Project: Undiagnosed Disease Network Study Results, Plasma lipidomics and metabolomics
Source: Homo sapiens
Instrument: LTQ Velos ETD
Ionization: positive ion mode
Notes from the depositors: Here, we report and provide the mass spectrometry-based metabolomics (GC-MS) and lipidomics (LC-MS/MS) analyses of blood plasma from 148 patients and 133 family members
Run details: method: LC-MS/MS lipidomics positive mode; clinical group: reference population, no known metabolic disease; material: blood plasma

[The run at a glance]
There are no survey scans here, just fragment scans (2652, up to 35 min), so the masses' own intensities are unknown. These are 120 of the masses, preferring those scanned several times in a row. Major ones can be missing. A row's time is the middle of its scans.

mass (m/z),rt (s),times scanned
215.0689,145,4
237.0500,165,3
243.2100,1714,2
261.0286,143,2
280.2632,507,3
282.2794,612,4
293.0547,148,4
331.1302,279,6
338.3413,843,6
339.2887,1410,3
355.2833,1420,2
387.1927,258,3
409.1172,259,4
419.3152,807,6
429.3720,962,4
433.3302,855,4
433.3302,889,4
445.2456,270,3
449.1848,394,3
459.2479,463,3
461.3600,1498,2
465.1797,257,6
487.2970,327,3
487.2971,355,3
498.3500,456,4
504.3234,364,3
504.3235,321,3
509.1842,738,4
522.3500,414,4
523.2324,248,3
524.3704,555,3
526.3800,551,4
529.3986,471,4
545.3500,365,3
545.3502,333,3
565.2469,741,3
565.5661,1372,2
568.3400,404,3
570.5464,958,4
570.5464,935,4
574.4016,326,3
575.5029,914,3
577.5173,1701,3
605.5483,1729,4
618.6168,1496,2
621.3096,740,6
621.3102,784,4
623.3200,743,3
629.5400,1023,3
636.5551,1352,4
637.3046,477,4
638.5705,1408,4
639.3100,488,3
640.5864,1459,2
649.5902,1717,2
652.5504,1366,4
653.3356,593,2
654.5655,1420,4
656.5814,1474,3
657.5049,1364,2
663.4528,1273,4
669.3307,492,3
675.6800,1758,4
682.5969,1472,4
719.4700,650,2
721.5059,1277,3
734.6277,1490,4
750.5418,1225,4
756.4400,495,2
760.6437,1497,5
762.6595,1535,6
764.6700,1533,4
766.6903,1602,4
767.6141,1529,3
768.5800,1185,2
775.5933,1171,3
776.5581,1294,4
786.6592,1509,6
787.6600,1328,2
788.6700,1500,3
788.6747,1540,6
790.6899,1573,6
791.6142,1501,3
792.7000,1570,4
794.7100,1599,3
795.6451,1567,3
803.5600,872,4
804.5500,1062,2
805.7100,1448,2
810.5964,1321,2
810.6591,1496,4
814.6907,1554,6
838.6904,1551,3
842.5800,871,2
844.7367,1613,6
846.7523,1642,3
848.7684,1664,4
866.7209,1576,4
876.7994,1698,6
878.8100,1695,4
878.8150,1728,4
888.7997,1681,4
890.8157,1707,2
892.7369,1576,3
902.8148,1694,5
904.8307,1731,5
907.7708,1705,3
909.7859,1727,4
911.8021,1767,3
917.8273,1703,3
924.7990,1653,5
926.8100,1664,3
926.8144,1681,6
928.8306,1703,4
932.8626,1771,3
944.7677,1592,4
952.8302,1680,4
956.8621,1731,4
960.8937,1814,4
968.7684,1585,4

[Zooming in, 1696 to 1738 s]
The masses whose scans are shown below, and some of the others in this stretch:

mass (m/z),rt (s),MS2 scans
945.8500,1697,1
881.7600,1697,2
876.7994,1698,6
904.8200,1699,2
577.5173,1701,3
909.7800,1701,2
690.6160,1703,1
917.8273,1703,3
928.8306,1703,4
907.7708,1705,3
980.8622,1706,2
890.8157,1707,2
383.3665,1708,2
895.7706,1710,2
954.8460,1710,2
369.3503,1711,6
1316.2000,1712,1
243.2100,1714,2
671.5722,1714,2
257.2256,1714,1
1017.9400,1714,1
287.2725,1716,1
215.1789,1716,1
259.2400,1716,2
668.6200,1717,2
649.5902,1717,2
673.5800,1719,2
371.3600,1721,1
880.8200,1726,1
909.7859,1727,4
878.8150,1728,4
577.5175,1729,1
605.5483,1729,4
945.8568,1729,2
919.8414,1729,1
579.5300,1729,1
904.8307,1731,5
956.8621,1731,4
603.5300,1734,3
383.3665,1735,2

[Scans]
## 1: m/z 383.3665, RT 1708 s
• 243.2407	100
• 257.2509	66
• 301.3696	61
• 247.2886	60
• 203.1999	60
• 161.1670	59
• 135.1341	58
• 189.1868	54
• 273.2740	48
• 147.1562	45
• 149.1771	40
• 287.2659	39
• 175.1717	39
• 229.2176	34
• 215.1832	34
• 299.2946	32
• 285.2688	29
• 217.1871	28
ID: Composition C28H47+; not identified further. This scan alone may not settle the call. Much of the strong signal is not assigned to this ion.

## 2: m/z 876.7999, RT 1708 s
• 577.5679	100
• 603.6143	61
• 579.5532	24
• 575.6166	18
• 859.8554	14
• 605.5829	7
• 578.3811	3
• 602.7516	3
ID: Composition C55H106NO6+; not identified further. This scan alone may not settle the call.

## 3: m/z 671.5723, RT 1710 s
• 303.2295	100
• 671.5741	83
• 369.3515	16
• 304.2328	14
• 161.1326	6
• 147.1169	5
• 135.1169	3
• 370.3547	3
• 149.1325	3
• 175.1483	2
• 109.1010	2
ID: Tentatively the lipid CE 18:2 (C45H76O2, [M+Na]+). (p = 0.57).
Peaks: m/z 147.1169 C11H15+; m/z 161.1326 C12H17+; m/z 303.2295 C18H32NaO2+; m/z 369.3515 C27H45+; m/z 671.5741 C45H76NaO2+ (precursor)

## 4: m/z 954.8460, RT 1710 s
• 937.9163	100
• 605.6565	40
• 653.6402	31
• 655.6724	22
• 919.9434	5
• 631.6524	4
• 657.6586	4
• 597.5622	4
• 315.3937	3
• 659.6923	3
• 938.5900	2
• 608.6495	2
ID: Ion formula probably C61H112NO6+. Much of the strong signal is not assigned to this ion.

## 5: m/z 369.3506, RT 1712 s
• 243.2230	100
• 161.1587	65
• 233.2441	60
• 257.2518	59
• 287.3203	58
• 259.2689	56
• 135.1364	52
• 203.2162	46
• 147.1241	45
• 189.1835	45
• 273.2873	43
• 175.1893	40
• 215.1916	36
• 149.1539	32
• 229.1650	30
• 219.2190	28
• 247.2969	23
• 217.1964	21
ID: Composition C27H45+; not identified further. This scan alone may not settle the call. Much of the strong signal is not assigned to this ion.

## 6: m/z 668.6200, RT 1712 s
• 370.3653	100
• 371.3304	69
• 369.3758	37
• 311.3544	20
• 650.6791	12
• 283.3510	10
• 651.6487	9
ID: Ion formula probably C41H82NO5+. This scan alone may not settle the call.

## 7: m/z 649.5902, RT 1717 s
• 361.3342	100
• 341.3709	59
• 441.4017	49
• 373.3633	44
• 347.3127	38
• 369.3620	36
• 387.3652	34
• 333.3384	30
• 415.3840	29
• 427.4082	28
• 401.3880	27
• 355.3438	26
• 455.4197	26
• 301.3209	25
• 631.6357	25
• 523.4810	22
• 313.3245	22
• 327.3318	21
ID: Appears at about the same time as scan 3, and the two masses fit one molecule, C45H76O2, as [M+Na]+ there and [M+H]+ here. So this ion is probably C45H77O2+.

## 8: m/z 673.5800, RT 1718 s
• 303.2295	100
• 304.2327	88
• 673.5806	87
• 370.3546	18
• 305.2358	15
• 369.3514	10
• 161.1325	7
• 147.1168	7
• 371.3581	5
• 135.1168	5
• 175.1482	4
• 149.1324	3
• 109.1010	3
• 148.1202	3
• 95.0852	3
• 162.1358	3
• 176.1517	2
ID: Ion formula probably C45H76NaO2+. The selected precursor is its M+2 isotope peak.

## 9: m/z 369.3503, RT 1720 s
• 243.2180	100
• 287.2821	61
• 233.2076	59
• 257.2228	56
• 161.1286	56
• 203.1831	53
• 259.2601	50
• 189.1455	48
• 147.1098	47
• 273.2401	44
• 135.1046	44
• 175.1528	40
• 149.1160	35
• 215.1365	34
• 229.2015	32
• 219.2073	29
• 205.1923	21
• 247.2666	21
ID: Ion formula probably C27H45+. This scan alone may not settle the call. Much of the strong signal is not assigned to this ion.

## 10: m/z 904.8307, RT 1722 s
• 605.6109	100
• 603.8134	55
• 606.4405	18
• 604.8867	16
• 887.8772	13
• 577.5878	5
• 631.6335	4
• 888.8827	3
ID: Ion formula probably C57H110NO6+.

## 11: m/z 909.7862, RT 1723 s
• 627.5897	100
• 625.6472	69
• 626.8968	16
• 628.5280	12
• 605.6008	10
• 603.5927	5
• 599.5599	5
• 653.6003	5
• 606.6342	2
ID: C57H106NaO6+; most likely C57H106O6 as [M+Na]+. No structure assigned. (p = 0.89). Class: Glycerolipids. This scan alone may not settle the call.
Peaks: m/z 599.5599 C37H75O5+; m/z 625.6472 C41H85O3+; m/z 627.5897 C39H79O5+

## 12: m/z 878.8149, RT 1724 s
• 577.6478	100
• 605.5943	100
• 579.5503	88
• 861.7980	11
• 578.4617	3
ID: Ion formula probably C55H108NO6+.

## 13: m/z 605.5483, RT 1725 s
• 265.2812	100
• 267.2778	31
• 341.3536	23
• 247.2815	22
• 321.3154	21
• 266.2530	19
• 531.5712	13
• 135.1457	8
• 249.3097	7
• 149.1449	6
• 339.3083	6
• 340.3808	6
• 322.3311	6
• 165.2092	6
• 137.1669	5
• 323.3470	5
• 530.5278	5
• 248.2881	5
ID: Composition C39H73O4+; not identified further. This scan alone may not settle the call.

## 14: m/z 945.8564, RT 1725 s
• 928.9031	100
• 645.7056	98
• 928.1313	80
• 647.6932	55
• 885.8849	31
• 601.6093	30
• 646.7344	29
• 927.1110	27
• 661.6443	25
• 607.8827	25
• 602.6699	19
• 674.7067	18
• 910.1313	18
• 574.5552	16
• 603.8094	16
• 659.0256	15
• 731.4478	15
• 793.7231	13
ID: Ion formula probably C59H113N2O6+. This ion alone may not settle the call.

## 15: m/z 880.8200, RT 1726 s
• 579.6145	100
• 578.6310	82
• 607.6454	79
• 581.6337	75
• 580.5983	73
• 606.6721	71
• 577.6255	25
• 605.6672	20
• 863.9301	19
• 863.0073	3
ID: Ion formula probably C55H108NO6+. The selected precursor is its M+2 isotope peak.

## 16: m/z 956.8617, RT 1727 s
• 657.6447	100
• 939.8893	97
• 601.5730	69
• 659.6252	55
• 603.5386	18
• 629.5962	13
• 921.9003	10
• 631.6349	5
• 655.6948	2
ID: Ion formula probably C61H114NO6+. This scan alone may not settle the call.

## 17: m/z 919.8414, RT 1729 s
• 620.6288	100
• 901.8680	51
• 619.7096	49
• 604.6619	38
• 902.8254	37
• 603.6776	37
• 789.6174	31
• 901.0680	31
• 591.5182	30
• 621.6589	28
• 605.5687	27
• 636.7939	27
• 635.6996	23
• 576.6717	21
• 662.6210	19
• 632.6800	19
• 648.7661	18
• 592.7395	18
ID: Composition C57H111N2O6+; not identified further. This ion alone may not settle the call.

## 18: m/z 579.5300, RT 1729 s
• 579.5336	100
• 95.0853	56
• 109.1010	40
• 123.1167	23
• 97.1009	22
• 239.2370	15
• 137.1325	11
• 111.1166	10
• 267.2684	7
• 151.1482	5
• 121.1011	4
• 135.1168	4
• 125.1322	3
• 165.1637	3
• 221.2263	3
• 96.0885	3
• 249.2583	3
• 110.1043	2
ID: Ion formula probably C37H71O4+.
Peaks: m/z 95.0853 C7H11+; m/z 97.1009 C7H13+; m/z 109.1010 C8H13+; m/z 111.1166 C8H15+; m/z 121.1011 C9H13+; m/z 123.1167 C9H15+; m/z 125.1322 C9H17+; m/z 135.1168 C10H15+; m/z 137.1325 C10H17+; m/z 151.1482 C11H19+; m/z 165.1637 C12H21+; m/z 221.2263 C16H29+; m/z 239.2370 C16H31O+; m/z 249.2583 C18H33+; m/z 267.2684 C18H35O+; m/z 579.5336 C37H71O4+ (precursor)

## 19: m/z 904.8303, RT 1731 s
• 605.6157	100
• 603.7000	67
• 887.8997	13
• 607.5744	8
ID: Comes out with scan 11, and the two masses fit one molecule, C57H106O6, as [M+Na]+ there and [M+NH4]+ here. That would make the ion C57H110NO6+.

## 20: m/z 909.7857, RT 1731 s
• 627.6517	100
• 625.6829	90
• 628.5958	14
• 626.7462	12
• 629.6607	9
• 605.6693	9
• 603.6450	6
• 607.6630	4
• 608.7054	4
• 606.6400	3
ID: Composition C57H106NaO6+; not identified further. This scan alone may not settle the call.

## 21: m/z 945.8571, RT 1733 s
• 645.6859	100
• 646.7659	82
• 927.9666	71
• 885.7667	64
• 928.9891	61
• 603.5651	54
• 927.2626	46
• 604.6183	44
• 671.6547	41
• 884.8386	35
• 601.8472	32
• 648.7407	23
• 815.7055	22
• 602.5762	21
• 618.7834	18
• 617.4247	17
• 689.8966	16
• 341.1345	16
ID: Ion formula probably C59H113N2O6+. This ion alone may not settle the call.

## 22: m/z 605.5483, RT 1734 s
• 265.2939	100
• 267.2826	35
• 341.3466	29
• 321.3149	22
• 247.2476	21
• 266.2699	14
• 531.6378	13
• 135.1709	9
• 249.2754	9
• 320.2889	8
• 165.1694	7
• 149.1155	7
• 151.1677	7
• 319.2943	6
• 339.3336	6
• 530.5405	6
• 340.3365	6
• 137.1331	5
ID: Composition C39H73O4+; not identified further. This scan alone may not settle the call.

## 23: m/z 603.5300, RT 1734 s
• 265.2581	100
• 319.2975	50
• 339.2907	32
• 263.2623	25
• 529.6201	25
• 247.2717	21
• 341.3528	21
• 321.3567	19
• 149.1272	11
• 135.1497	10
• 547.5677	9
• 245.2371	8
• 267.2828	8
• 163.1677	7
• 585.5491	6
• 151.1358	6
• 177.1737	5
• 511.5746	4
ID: Composition C39H71O4+; not identified further. This scan alone may not settle the call.

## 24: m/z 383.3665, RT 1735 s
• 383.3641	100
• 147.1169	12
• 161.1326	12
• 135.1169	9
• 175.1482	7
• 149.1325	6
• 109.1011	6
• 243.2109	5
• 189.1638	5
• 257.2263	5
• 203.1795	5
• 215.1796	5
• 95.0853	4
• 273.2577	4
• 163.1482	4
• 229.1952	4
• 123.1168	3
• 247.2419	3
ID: Candidate ion formulas, none certain: C28H47+ 0.89. If C28H47+: fragments: 273.2577 C20H33+, 257.2263 C19H29+, 247.2419 C18H31+, 243.2109 C18H27+, 229.1952 C17H25+, 215.1796 C16H23+, 203.1795 C15H23+, 189.1638 C14H21+, 175.1482 C13H19+, 163.1482 C12H19+, 161.1326 C12H17+, 149.1325 C11H17+, 147.1169 C11H15+, 135.1169 C10H15+, 123.1168 C9H15+, 109.1011 C8H13+, 95.0853 C7H11+. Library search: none.

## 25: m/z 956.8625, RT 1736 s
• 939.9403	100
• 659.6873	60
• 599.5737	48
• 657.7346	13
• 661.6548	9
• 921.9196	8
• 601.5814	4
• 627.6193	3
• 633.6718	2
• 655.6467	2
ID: Ion formula probably C61H114NO6+.

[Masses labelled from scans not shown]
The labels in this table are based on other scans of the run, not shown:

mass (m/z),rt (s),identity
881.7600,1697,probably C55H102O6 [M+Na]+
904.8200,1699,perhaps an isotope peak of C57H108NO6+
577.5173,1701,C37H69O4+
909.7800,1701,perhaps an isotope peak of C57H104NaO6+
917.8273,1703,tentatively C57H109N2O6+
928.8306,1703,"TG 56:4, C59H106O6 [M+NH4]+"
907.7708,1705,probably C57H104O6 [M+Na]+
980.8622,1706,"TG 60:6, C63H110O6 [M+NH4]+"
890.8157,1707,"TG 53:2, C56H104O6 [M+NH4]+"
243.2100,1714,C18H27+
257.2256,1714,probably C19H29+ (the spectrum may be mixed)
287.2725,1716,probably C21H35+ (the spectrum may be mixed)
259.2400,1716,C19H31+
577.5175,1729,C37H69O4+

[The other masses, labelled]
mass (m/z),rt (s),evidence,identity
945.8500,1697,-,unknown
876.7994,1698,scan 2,probably C55H106NO6+
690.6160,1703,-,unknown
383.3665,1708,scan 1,probably C28H47+ (the spectrum may be mixed)
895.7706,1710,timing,probably [M+Na]+ of the molecule that gives 890.8157 (TG 53:2)
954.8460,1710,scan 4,tentatively C61H112NO6+ (the spectrum may be mixed)
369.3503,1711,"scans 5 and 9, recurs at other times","probably C27H45+ (the spectrum may be mixed) (perhaps background, or a peak's tail)"
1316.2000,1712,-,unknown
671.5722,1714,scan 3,"tentatively CE 18:2, C45H76O2 [M+Na]+"
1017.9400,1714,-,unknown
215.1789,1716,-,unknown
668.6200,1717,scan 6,tentatively C41H82NO5+
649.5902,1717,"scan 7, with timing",probably [M+H]+ of the molecule that gives 671.5722 (tentatively CE 18:2)
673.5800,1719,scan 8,perhaps an isotope peak of C45H76NaO2+
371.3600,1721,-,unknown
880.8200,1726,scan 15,perhaps an isotope peak of C55H108NO6+
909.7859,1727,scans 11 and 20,probably C57H106O6 [M+Na]+
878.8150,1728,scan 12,tentatively C55H108NO6+
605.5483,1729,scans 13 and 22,probably C39H73O4+
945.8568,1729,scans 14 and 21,tentatively C59H113N2O6+
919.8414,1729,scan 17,probably C57H111N2O6+
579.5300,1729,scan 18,tentatively C37H71O4+
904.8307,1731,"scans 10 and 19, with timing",probably [M+NH4]+ of the molecule that gives 909.7859 (C57H106O6)
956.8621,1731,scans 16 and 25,tentatively C61H114NO6+
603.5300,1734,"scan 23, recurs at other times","probably C39H71O4+ (perhaps background, or a peak's tail)"
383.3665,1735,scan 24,unknown

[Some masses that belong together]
- At 1707 s, 2 masses probably come from one molecule, TG 53:2 (C56H104O6): 890.8157 [M+NH4]+ and 895.7706 [M+Na]+.
- At 1714 s, 2 masses probably come from one molecule, tentatively CE 18:2 (C45H76O2): 671.5722 [M+Na]+ and 649.5902 [M+H]+.
- At 1727 s, 2 masses probably come from one molecule, C57H106O6: 909.7859 [M+Na]+ and 904.8307 [M+NH4]+.